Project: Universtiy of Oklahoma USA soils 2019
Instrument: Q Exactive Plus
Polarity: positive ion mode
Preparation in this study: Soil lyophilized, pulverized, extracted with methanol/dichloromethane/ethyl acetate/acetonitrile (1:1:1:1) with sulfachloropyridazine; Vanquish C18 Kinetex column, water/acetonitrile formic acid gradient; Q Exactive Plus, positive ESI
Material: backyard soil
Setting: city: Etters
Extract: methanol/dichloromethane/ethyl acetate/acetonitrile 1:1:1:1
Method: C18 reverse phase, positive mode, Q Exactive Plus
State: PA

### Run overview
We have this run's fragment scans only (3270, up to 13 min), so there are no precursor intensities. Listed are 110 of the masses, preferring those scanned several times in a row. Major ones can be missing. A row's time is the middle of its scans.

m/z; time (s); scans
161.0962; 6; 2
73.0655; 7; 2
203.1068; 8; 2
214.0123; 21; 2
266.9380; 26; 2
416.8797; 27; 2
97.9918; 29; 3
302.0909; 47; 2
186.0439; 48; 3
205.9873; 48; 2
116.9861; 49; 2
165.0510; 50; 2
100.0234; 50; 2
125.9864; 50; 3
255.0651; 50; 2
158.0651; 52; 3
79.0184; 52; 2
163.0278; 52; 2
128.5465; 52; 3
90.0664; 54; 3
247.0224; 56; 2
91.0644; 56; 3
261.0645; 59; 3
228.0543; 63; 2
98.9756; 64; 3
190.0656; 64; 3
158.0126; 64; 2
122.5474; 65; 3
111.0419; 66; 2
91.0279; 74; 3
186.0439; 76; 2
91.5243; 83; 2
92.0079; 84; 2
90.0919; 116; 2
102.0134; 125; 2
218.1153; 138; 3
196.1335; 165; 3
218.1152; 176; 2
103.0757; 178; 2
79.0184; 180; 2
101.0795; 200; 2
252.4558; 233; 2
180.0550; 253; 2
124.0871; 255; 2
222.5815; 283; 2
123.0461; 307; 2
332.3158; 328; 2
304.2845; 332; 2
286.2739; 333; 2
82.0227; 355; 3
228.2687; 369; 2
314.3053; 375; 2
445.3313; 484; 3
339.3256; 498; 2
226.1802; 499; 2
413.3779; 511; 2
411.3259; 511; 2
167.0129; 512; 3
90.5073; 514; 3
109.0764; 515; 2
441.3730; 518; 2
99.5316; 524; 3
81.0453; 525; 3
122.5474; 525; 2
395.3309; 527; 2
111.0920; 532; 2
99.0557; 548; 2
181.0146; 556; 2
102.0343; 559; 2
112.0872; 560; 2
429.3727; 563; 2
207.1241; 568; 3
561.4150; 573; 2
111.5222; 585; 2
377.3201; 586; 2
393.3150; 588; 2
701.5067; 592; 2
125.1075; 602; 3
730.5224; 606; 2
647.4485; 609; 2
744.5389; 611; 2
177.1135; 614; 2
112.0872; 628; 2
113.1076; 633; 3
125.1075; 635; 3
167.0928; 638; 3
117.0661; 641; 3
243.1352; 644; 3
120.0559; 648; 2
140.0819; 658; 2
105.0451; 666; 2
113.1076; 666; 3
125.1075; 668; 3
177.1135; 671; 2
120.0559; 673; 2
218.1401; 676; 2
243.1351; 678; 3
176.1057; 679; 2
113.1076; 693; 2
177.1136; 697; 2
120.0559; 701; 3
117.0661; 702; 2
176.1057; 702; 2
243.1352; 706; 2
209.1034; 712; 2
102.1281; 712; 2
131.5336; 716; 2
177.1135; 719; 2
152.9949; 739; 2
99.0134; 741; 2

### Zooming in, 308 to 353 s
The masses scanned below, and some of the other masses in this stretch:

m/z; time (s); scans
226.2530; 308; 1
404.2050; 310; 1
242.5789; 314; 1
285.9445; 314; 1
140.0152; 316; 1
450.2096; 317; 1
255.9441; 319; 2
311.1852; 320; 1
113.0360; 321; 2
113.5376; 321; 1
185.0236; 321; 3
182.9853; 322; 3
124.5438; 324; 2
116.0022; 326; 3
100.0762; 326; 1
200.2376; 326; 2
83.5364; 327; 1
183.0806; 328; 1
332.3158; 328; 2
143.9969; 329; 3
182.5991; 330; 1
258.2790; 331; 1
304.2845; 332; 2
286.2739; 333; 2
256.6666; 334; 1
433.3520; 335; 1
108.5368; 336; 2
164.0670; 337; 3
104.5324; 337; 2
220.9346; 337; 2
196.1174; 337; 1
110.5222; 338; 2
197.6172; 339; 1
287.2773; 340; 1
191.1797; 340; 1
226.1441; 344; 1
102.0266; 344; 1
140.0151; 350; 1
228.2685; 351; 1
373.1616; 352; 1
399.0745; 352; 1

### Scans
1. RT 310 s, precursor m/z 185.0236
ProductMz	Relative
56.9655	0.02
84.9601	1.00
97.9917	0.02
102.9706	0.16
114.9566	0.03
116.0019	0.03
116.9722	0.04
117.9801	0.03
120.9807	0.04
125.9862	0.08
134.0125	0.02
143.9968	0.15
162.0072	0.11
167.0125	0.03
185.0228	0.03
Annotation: Reads as calcium adduct ion (CaC5H9N2O3+). Estimated probability 0.93.

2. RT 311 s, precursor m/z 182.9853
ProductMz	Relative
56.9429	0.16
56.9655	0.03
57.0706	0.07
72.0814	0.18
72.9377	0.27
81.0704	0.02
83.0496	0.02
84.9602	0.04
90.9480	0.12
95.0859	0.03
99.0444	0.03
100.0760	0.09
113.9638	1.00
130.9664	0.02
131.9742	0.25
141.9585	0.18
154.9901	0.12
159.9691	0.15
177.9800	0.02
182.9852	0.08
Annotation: Likely inorganic or metal-containing ion. Estimated probability 0.80.

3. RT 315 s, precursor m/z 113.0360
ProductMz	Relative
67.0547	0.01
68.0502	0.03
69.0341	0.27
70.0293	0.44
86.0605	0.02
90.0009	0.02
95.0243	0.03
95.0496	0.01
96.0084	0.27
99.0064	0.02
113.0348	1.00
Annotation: Tentatively Uracil, O=c1cc[nH]c(=O)[nH]1 (C4H4N2O2, [M+H]+). Estimated probability 0.52.
Chance of each structure for C4H4N2O2 [M+H]+: Uracil, O=c1cc[nH]c(=O)[nH]1: 0.52; none of these: 0.48
Peak assignments: 70.0293 C3H4NO+ (loss of HNCO); 95.0243 C4H3N2O+ (loss of H2O); 96.0084 C4H2NO2+ (loss of NH3); 113.0348 C4H5N2O2+ (precursor)

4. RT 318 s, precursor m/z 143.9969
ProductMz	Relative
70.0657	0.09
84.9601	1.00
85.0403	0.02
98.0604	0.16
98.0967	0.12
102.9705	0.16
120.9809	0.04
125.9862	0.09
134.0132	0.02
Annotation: Likely inorganic or metal-containing ion. A better scan would help confirm this. Estimated probability 0.78.

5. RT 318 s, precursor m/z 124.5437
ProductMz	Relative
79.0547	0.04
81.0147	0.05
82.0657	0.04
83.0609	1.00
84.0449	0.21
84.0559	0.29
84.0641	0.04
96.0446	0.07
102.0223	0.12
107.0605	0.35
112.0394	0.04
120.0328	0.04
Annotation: Formula: undetermined. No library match.

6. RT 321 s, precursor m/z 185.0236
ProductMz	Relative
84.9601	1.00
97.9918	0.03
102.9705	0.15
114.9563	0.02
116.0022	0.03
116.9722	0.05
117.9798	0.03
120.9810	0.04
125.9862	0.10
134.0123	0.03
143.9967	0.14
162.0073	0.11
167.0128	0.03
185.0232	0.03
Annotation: Reads as calcium adduct ion (CaC5H9N2O3+). Estimated probability 0.93.

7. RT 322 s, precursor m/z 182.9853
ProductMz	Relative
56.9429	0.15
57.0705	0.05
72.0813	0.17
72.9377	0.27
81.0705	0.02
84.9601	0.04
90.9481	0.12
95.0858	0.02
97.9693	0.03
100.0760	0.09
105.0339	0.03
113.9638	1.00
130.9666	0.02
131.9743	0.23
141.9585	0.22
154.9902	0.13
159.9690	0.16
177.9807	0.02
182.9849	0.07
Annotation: Likely inorganic or metal-containing ion. Estimated probability 0.80.

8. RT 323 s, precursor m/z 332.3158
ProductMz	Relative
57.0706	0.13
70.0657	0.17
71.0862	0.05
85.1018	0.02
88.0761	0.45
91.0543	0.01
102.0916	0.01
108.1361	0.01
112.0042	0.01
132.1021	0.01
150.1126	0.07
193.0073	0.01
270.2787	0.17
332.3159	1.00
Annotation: C19H42NO3+; most likely C19H41NO3 as [M+H]+. No structure assigned. Estimated probability 0.88. Likely class: Organonitrogen compounds.
Chance of each structure for C19H41NO3 [M+H]+: CCCCCCCCCCCCCN(CCO)CCOCCO (in silico): 0.20; none of these: 0.80
Peak assignments: 57.0706 C4H9+; 70.0657 C4H8N+; 71.0862 C5H11+; 85.1018 C6H13+; 88.0761 C4H10NO+; 150.1126 C6H16NO3+ (loss of C13H26); 270.2787 C17H36NO+ (loss of C2H6O2); 332.3159 C19H42NO3+ (precursor)

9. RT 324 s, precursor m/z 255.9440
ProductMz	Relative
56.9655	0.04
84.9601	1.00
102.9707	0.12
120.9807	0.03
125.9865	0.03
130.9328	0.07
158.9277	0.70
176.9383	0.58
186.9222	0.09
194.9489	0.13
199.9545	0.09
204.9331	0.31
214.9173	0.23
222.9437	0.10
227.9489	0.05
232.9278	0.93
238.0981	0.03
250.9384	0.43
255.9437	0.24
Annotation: Likely inorganic or metal-containing ion. Estimated probability 0.80.

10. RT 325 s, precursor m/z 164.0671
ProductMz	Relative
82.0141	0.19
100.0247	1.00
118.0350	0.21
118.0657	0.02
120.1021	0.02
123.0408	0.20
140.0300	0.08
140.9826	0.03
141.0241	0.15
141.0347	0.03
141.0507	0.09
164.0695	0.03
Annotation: Reads as magnesium adduct ion (MgC6H10N3O+). Estimated probability 0.56.

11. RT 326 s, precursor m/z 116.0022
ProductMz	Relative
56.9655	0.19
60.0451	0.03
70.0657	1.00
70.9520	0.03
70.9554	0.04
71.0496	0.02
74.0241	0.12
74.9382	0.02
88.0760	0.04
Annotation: Formula: undetermined. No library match.

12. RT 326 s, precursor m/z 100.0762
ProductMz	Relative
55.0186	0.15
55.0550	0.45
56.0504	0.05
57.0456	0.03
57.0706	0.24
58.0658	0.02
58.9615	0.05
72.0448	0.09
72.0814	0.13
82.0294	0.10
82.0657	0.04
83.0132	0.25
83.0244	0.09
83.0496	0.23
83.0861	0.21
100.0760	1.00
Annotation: C5H10NO+; most likely C5H9NO as [M+H]+. No structure assigned. Estimated probability 0.72.
Peak assignments: 55.0186 C3H3O+ (loss of C2H7N); 55.0550 C4H7+ (loss of CH3NO); 56.0504 C3H6N+ (loss of C2H4O); 57.0706 C4H9+ (loss of HNCO); 58.0658 C3H8N+ (loss of C2H2O); 72.0448 C3H6NO+ (loss of C2H4); 72.0814 C4H10N+ (loss of CO); 82.0657 C5H8N+ (loss of H2O); 83.0496 C5H7O+ (loss of NH3); 100.0760 C5H10NO+ (precursor)

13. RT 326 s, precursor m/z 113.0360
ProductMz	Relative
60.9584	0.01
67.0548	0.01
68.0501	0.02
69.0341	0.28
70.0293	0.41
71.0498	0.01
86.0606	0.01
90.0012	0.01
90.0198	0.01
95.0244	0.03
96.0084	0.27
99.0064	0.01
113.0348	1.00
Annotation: Tentatively Uracil, O=c1cc[nH]c(=O)[nH]1 (C4H4N2O2, [M+H]+). Estimated probability 0.52.
Chance of each structure for C4H4N2O2 [M+H]+: Uracil, O=c1cc[nH]c(=O)[nH]1: 0.52; none of these: 0.48
Peak assignments: 70.0293 C3H4NO+ (loss of HNCO); 95.0244 C4H3N2O+ (loss of H2O); 96.0084 C4H2NO2+ (loss of NH3); 113.0348 C4H5N2O2+ (precursor)

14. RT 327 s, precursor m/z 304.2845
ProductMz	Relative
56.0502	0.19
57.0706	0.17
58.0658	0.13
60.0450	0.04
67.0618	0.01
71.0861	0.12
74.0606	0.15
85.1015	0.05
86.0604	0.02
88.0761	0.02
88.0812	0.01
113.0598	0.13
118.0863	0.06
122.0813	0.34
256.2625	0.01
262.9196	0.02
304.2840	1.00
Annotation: C17H38NO3+; most likely C17H37NO3 as [M+H]+. No structure assigned. Estimated probability 0.83. Likely class: Organonitrogen compounds.
Chance of each structure for C17H37NO3 [M+H]+: N,N-bis(2-hydroxyethyl)tridecan-1-amine oxide, CCCCCCCCCCCCC[N+]([O-])(CCO)CCO: 0.49; none of these: 0.51
Peak assignments: 56.0502 C3H6N+; 57.0706 C4H9+; 58.0658 C3H8N+; 60.0450 C2H6NO+; 71.0861 C5H11+; 74.0606 C3H8NO+; 85.1015 C6H13+; 86.0604 C4H8NO+; 88.0761 C4H10NO+; 113.0598 C6H9O2+; 118.0863 C5H12NO2+ (loss of C12H26O); 122.0813 C4H12NO3+ (loss of C13H26); 304.2840 C17H38NO3+ (precursor)

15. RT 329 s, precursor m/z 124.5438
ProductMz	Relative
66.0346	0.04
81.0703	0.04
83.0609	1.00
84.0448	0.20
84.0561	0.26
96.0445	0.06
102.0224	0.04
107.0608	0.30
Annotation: Formula: undetermined. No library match.

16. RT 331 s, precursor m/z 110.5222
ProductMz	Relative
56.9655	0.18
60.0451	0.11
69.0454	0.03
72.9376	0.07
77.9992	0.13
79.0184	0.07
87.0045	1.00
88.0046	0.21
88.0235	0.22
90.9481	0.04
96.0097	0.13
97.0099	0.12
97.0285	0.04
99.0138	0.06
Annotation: Formula: undetermined. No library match.

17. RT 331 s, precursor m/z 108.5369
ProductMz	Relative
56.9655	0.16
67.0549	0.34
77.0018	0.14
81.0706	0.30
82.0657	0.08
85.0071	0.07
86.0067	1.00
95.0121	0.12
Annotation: Formula: undetermined. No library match.

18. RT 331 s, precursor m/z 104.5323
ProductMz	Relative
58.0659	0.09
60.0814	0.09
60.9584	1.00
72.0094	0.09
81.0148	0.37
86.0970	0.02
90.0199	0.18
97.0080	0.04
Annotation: Formula: undetermined. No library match.

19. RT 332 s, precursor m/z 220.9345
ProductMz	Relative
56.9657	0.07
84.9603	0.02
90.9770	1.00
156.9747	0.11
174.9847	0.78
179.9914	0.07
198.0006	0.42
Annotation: Likely inorganic or metal-containing ion. Estimated probability 0.80.

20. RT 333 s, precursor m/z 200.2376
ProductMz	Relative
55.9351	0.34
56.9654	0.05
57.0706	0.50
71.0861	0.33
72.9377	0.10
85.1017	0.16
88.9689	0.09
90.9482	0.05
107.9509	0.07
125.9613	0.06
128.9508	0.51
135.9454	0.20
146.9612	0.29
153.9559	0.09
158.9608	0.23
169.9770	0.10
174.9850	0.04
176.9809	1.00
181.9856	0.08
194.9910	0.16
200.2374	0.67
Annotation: Ion formula probably C13H30N+. This spectrum alone may not be enough to confirm it. Some main peaks are unassigned, so the spectrum may be mixed.

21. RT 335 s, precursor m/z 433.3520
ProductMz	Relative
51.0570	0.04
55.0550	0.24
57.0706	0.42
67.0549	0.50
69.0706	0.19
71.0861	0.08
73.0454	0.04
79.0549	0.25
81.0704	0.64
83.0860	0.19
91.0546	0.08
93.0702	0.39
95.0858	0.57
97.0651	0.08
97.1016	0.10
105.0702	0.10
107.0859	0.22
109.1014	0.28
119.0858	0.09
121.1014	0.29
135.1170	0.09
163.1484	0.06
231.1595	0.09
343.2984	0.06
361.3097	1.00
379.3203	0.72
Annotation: C24H49O6+; most likely C24H48O6 as [M+H]+. No structure assigned. Estimated probability 0.74.
Chance of each structure for C24H48O6 [M+H]+: CCCCCCCC(O)C(O)CCC(O)C(O)CCCCCCCCCCC(=O)O (in silico): 0.06; Tetrasclerol F, CCCCCCCCCC(O)C(O)CCC(O)C(O)CCCCCCCCC(=O)O: 0.04; none of these: 0.90
Peak assignments: 55.0550 C4H7+; 57.0706 C4H9+; 67.0549 C5H7+; 69.0706 C5H9+; 71.0861 C5H11+; 79.0549 C6H7+; 81.0704 C6H9+; 83.0860 C6H11+; 91.0546 C7H7+; 93.0702 C7H9+; 95.0858 C7H11+; 97.0651 C6H9O+; 97.1016 C7H13+; 105.0702 C8H9+; 107.0859 C8H11+; 109.1014 C8H13+; 119.0858 C9H11+; 121.1014 C9H13+; 135.1170 C10H15+; 163.1484 C12H19+; 231.1595 C12H23O4+; 361.3097 C24H41O2+; 379.3203 C24H43O3+ (loss of 3 H2O)

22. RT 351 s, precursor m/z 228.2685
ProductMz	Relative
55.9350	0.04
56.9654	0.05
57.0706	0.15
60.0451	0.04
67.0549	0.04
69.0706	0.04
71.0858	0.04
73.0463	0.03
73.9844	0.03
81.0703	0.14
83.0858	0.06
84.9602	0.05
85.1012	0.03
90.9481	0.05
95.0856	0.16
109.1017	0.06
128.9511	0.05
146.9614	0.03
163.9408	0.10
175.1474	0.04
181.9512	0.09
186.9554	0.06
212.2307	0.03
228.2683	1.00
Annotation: The ion is C15H34N+.

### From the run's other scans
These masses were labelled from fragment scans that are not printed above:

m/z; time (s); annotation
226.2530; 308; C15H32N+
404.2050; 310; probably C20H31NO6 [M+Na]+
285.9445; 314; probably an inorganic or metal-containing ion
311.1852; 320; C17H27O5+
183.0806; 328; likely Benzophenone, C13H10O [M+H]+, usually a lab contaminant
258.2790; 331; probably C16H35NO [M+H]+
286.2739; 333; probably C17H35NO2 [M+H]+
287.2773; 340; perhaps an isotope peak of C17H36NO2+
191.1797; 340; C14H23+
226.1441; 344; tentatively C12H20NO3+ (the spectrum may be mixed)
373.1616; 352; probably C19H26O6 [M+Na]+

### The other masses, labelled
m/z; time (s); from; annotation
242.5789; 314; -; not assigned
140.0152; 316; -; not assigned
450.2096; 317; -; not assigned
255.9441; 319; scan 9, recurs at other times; probably an inorganic or metal-containing ion (perhaps background, or a peak's tail)
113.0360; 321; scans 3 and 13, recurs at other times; tentatively Uracil, C4H4N2O2 [M+H]+ (perhaps background, or a peak's tail)
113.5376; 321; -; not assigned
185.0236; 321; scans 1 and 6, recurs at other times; probably a calcium adduct ion (perhaps background, or a peak's tail)
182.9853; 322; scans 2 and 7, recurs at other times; probably an inorganic or metal-containing ion (perhaps background, or a peak's tail)
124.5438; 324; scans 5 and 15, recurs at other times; not assigned (perhaps background, or a peak's tail)
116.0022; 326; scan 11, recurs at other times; not assigned (perhaps background, or a peak's tail)
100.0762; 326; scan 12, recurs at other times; probably C5H9NO [M+H]+ (perhaps background, or a peak's tail)
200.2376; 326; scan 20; tentatively C13H30N+ (the spectrum may be mixed)
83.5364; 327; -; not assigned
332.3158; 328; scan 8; probably C19H41NO3 [M+H]+
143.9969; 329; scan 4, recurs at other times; probably an inorganic or metal-containing ion (perhaps background, or a peak's tail)
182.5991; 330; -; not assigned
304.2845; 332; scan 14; probably C17H37NO3 [M+H]+
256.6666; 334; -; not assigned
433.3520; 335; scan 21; probably C24H48O6 [M+H]+
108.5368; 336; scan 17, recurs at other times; not assigned (perhaps background, or a peak's tail)
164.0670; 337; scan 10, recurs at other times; probably a magnesium adduct ion (perhaps background, or a peak's tail)
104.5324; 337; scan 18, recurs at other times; not assigned (perhaps background, or a peak's tail)
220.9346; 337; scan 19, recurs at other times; probably an inorganic or metal-containing ion (perhaps background, or a peak's tail)
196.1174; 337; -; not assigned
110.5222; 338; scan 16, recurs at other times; not assigned (perhaps background, or a peak's tail)
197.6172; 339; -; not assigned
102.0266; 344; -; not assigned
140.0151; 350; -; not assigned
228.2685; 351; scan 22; probably C15H34N+
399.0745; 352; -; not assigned